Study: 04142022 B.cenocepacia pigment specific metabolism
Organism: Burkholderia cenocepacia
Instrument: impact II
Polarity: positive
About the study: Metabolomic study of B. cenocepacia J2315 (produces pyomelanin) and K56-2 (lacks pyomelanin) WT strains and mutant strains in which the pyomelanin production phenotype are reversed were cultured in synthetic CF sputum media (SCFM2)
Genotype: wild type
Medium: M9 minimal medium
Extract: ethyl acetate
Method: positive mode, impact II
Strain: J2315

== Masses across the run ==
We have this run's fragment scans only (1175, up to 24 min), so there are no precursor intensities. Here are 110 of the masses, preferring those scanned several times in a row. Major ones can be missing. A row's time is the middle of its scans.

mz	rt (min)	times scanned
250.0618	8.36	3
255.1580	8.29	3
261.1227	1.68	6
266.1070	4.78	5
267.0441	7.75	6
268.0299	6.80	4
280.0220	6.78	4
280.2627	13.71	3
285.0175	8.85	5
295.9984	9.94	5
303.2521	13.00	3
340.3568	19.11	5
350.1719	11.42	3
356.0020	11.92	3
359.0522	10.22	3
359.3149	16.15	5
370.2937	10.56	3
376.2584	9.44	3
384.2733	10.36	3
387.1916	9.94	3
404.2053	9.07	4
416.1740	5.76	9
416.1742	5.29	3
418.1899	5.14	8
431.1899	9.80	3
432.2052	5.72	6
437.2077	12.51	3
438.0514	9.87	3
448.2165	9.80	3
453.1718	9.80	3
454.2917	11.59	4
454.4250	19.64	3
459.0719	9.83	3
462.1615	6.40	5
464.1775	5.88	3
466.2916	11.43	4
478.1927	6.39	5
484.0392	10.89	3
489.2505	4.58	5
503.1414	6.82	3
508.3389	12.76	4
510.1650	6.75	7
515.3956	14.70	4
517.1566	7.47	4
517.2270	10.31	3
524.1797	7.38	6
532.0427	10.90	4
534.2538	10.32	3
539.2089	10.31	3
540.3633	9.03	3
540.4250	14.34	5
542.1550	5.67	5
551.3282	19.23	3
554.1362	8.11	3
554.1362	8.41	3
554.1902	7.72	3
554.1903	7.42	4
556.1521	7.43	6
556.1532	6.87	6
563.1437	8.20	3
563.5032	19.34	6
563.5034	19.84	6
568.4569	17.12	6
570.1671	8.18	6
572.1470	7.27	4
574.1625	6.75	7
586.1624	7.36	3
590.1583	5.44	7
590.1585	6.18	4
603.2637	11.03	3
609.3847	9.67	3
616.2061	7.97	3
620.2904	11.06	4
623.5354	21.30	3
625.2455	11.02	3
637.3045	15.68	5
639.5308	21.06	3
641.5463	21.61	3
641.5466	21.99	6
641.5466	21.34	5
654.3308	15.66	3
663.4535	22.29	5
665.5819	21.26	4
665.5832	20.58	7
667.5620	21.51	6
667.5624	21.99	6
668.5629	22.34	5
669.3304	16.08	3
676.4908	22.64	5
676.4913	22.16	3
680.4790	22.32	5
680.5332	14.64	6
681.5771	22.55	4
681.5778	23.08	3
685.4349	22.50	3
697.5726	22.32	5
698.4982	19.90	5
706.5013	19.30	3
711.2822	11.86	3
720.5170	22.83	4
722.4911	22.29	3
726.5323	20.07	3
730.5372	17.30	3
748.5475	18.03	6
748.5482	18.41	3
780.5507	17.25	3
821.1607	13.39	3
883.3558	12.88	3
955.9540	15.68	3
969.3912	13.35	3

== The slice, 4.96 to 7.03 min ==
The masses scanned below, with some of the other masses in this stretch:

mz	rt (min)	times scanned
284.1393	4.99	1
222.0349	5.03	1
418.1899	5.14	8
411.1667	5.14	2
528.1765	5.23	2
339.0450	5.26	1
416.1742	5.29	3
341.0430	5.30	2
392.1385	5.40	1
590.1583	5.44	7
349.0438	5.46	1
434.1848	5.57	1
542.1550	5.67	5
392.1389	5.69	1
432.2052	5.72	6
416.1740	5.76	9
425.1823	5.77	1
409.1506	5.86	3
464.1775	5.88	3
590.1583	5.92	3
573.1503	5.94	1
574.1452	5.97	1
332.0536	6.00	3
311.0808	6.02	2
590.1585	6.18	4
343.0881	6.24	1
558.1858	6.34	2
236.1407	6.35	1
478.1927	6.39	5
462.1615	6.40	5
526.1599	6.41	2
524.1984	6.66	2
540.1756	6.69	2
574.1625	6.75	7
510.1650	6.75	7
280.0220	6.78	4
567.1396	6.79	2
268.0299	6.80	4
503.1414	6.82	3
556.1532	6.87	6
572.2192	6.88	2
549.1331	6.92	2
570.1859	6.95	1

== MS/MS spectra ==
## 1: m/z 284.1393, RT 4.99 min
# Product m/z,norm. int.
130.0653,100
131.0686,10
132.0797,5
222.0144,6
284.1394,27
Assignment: [M+H]+ of C16H17N3O2; probably cyclo(L-Trp-L-Pro), O=C1NC(Cc2c[nH]c3ccccc23)C(=O)N2CCCC12 or a near isomer. Estimated probability 0.79.
Fragment ions:
m/z 284.1394 C16H18N3O2+ precursor
m/z 132.0797 C9H10N+
m/z 130.0653 C9H8N+

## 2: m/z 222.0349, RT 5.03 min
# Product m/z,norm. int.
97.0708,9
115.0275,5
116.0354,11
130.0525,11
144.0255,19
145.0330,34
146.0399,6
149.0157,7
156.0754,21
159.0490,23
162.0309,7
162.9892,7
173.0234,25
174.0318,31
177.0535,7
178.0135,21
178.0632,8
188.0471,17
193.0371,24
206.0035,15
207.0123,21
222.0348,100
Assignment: Precursor loses H2S to 188.0471, CH4S to 174.0318. No confident formula. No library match.

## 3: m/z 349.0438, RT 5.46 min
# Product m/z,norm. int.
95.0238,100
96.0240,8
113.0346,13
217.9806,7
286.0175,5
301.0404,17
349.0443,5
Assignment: Precursor loses CH4S to 301.0404. Small ions: 95.0238 C4H3N2O+. No confident formula. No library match.

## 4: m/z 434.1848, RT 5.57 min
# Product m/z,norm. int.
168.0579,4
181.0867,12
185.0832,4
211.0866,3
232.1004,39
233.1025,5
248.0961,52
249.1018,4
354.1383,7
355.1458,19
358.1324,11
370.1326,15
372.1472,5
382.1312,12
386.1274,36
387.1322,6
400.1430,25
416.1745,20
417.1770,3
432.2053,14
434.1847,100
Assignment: Ion formula probably C20H28N5O4S+. Another ion of the same compound would help confirm this. Estimated probability 0.71.
Fragment ions:
m/z 434.1847 C20H28N5O4S+ precursor
m/z 416.1745 C20H26N5O3S+ loss of H2O
m/z 400.1430 C19H22N5O3S+
m/z 386.1274 C18H20N5O3S+
m/z 382.1312 C19H20N5O2S+
m/z 372.1472 C18H22N5O2S+ loss of C2H6O2
m/z 370.1326 C18H20N5O2S+
m/z 358.1324 C17H20N5O2S+ loss of C3H8O2
m/z 248.0961 C11H14N5S+
m/z 232.1004 C10H18NO3S+
m/z 168.0579 C7H10N3S+

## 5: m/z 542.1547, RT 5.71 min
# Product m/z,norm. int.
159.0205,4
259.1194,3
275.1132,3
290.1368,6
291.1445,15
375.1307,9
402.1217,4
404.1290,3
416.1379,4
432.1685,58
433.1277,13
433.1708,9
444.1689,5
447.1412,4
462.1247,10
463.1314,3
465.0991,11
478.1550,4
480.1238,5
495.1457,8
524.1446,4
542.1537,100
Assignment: Candidate ion formulas, none certain: C25H30NNaO9P+, score 0.11. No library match.

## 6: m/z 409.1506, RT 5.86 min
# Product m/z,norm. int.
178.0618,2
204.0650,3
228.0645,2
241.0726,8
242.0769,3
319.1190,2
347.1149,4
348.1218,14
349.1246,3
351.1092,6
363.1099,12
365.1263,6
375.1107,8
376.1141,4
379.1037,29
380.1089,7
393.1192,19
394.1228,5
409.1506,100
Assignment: Likely formula C21H20N4O5 ([M+H]+, ion C21H21N4O5+). This scan alone may not settle the call. Estimated probability 0.87.
Fragment ions:
m/z 409.1506 C21H21N4O5+ precursor
m/z 393.1192 C20H17N4O5+ loss of CH4
m/z 379.1037 C19H15N4O5+ loss of C2H6
m/z 241.0726 C14H11NO3+•
m/z 228.0645 C13H10NO3+
m/z 204.0650 C11H10NO3+

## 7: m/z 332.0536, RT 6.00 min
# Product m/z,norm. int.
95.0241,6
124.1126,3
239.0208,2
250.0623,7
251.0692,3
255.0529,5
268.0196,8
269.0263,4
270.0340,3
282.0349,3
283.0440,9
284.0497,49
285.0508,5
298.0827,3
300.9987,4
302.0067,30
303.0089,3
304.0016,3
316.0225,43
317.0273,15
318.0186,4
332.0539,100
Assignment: Precursor loses CH4S to 284.0497. Small ions: 124.1126 C8H14N+. No confident formula. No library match.

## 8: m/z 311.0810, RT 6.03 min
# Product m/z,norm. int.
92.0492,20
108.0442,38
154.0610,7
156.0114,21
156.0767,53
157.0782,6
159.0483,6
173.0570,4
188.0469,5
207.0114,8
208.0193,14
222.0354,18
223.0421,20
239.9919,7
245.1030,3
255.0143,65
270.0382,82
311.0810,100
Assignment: The ion is C12H15N4O4S+. Estimated probability 1.00. Likely class: Benzene and substituted derivatives.
Fragment ions:
m/z 311.0810 C12H15N4O4S+ precursor
m/z 245.1030 C12H13N4O2+ loss of H2O2S
m/z 208.0193 C10H8O3S+•
m/z 207.0114 C10H7O3S+
m/z 188.0469 C6H10N3O2S+
m/z 156.0767 C6H10N3O2+
m/z 156.0114 C6H6NO2S+
m/z 154.0610 C6H8N3O2+
m/z 108.0442 C6H6NO+
m/z 92.0492 C6H6N+

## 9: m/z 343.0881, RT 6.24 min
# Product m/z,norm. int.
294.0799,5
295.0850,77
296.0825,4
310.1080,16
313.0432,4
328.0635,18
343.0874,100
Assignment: Precursor loses CH4S to 295.0850. Candidate ion formulas, none certain: C21H15N2OS+, score 0.18. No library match.

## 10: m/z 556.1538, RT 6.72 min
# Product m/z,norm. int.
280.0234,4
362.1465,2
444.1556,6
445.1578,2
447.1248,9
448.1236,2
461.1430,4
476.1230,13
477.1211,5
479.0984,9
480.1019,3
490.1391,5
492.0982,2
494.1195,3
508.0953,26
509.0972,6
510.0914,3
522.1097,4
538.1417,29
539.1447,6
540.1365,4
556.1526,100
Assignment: Level 4: C24H25ClF3N5O5 | [M+H]+.
Fragment ions:
m/z 556.1526 C24H26ClF3N5O5+ precursor
m/z 540.1365 C24H24ClF3N4O5+•
m/z 538.1417 C24H24ClF3N5O4+ loss of H2O
m/z 522.1097 C23H20ClF3N5O4+
m/z 510.0914 C22H18ClF3N4O5+•
m/z 508.0953 C22H18ClF3N5O4+
m/z 494.1195 C22H20ClF3N5O3+ loss of C2H6O2
m/z 490.1391 C23H24ClFN4O5+•
m/z 479.0984 C23H19ClF3N2O4+ loss of CH7N3O

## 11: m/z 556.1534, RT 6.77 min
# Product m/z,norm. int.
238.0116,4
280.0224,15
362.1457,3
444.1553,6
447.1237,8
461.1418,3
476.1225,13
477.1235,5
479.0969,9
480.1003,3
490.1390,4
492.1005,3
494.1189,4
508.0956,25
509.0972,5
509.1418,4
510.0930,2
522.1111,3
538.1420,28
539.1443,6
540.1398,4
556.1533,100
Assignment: Precursor loses H2O to 538.1420. Candidate ion formulas, none certain: C31H27NO7P+, score 0.09. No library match.

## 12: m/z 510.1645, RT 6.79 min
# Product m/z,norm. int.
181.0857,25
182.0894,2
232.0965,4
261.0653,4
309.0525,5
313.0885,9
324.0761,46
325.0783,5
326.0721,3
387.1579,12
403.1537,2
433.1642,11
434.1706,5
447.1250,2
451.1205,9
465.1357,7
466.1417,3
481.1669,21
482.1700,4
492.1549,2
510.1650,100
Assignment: Likely calcium adduct ion: CaC17H34N4O9S+. Estimated probability 0.57.

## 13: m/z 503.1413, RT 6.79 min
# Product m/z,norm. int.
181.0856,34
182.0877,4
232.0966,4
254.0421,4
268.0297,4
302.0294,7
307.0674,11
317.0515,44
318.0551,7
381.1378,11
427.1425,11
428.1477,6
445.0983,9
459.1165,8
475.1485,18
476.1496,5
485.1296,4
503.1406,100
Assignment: Likely formula C23H26N4O5S2 ([M+H]+, ion C23H27N4O5S2+). Estimated probability 0.70.
Fragment ions:
m/z 503.1406 C23H27N4O5S2+ precursor
m/z 485.1296 C23H25N4O4S2+ loss of H2O
m/z 459.1165 C21H23N4O4S2+ loss of C2H4O
m/z 445.0983 C20H21N4O4S2+ loss of C3H6O
m/z 428.1477 C21H24N4O4S+•
m/z 302.0294 C15H12NO2S2+
m/z 268.0297 C8H14NO5S2+
m/z 232.0966 C13H14NO3+
m/z 181.0856 C10H13O3+

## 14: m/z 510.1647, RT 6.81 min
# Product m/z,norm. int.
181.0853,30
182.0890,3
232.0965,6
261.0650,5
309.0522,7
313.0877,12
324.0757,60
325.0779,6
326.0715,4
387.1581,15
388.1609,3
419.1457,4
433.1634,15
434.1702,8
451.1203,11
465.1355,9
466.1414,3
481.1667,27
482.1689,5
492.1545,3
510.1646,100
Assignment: Likely calcium adduct ion: CaC17H34N4O9S+. Estimated probability 0.57.

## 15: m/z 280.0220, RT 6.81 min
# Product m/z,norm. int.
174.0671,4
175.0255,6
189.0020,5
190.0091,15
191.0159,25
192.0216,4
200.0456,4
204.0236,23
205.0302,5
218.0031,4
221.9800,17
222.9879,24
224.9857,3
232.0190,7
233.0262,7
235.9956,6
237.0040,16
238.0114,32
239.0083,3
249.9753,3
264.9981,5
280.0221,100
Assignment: Precursor loses C2H2O to 238.0114, CH4S to 232.0190. No confident formula. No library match.

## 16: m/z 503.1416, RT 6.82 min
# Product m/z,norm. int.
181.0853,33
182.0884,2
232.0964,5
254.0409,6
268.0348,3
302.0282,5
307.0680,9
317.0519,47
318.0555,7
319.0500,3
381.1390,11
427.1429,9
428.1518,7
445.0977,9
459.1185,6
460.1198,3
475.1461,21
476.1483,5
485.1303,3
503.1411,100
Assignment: Likely formula C23H26N4O5S2 ([M+H]+, ion C23H27N4O5S2+). Estimated probability 0.71.
Fragment ions:
m/z 503.1411 C23H27N4O5S2+ precursor
m/z 485.1303 C23H25N4O4S2+ loss of H2O
m/z 475.1461 C22H27N4O4S2+ loss of CO
m/z 445.0977 C20H21N4O4S2+ loss of C3H6O
m/z 307.0680 C13H15N4OS2+
m/z 302.0282 C15H12NO2S2+
m/z 254.0409 C10H12N3OS2+
m/z 232.0964 C13H14NO3+
m/z 181.0853 C10H13O3+

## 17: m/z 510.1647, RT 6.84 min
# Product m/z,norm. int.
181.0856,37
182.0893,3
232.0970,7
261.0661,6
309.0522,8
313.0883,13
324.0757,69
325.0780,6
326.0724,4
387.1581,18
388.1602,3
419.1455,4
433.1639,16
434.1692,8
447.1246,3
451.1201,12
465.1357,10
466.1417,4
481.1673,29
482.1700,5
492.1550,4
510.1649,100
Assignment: Likely calcium adduct ion: CaC17H34N4O9S+. Estimated probability 0.57.

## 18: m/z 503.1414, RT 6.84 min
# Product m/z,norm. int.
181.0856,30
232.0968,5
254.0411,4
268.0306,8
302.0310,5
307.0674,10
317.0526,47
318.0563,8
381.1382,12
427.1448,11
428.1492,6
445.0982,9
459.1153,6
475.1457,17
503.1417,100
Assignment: Ion formula probably C23H27N4O5S2+. Estimated probability 0.71.
Fragment ions:
m/z 503.1417 C23H27N4O5S2+ precursor
m/z 475.1457 C22H27N4O4S2+ loss of CO
m/z 459.1153 C21H23N4O4S2+ loss of C2H4O
m/z 445.0982 C20H21N4O4S2+ loss of C3H6O
m/z 302.0310 C15H12NO2S2+
m/z 268.0306 C8H14NO5S2+
m/z 254.0411 C10H12N3OS2+
m/z 232.0968 C13H14NO3+
m/z 181.0856 C10H13O3+

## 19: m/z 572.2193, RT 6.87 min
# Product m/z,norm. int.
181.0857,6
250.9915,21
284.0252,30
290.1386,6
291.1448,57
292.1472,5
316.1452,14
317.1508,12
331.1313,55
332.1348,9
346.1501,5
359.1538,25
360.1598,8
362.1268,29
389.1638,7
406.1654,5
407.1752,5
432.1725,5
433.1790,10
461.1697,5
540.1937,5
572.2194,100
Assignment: No confident formula. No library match.

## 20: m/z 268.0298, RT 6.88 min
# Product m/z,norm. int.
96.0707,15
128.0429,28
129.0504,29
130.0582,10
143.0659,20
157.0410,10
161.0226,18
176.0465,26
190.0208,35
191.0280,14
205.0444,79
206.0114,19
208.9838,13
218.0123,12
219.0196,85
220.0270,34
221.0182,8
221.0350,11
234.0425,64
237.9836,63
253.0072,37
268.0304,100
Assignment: Precursor loses H2S to 234.0425, CH4S to 220.0270. No confident formula. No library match.

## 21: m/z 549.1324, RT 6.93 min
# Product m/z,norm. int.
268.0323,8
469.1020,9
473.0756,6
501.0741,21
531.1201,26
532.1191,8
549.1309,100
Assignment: Precursor loses H2O to 531.1201. Candidate ion formulas, none certain: C28H25N2O8S+, score 0.19. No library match.

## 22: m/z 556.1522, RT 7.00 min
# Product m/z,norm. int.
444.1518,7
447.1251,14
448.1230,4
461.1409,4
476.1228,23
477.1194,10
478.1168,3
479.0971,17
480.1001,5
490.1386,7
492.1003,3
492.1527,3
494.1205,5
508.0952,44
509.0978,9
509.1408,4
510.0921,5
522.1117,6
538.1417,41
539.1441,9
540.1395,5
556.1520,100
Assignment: Level 4: C27H23F2N3O8 | [M+H]+.
Fragment ions:
m/z 556.1520 C27H24F2N3O8+ precursor
m/z 538.1417 C27H22F2N3O7+ loss of H2O
m/z 522.1117 C26H18F2N3O7+
m/z 508.0952 C25H16F2N3O7+
m/z 494.1205 C26H21FNO8+ loss of CH3FN2
m/z 492.1003 C25H16F2N3O6+
m/z 479.0971 C25H18FNO8+•
m/z 461.1409 C24H23F2O7+ loss of C3HN3O
m/z 447.1251 C23H21F2O7+

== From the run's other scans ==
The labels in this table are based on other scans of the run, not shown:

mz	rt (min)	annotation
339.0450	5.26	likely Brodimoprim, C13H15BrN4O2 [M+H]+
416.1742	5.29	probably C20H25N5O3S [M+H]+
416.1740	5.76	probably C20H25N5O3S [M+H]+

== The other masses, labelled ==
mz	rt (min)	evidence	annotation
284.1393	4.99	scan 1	likely cyclo(L-Trp-L-Pro) or an isomer, C16H17N3O2 [M+H]+
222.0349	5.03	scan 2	not assigned
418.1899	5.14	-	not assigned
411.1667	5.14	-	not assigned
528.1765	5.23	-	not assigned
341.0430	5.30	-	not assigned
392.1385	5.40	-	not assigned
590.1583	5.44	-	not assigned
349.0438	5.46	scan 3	not assigned
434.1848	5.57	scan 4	tentatively C20H28N5O4S+
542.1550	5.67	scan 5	not assigned
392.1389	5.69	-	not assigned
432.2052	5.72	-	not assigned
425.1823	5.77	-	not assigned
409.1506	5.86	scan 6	probably C21H20N4O5 [M+H]+
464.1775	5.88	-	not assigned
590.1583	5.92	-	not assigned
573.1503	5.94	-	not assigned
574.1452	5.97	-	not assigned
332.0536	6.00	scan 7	not assigned
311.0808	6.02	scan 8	C12H15N4O4S+
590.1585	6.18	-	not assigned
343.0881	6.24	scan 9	not assigned
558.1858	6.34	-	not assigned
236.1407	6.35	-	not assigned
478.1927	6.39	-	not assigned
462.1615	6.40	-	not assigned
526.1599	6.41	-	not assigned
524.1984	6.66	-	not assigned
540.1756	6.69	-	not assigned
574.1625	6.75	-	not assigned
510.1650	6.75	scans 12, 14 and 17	probably a calcium adduct ion
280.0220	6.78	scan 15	not assigned
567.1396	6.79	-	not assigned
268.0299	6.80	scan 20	not assigned
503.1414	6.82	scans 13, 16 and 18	probably C23H26N4O5S2 [M+H]+
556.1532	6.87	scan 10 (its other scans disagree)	probably C24H25ClF3N5O5 [M+H]+
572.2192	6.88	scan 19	not assigned
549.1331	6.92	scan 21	not assigned
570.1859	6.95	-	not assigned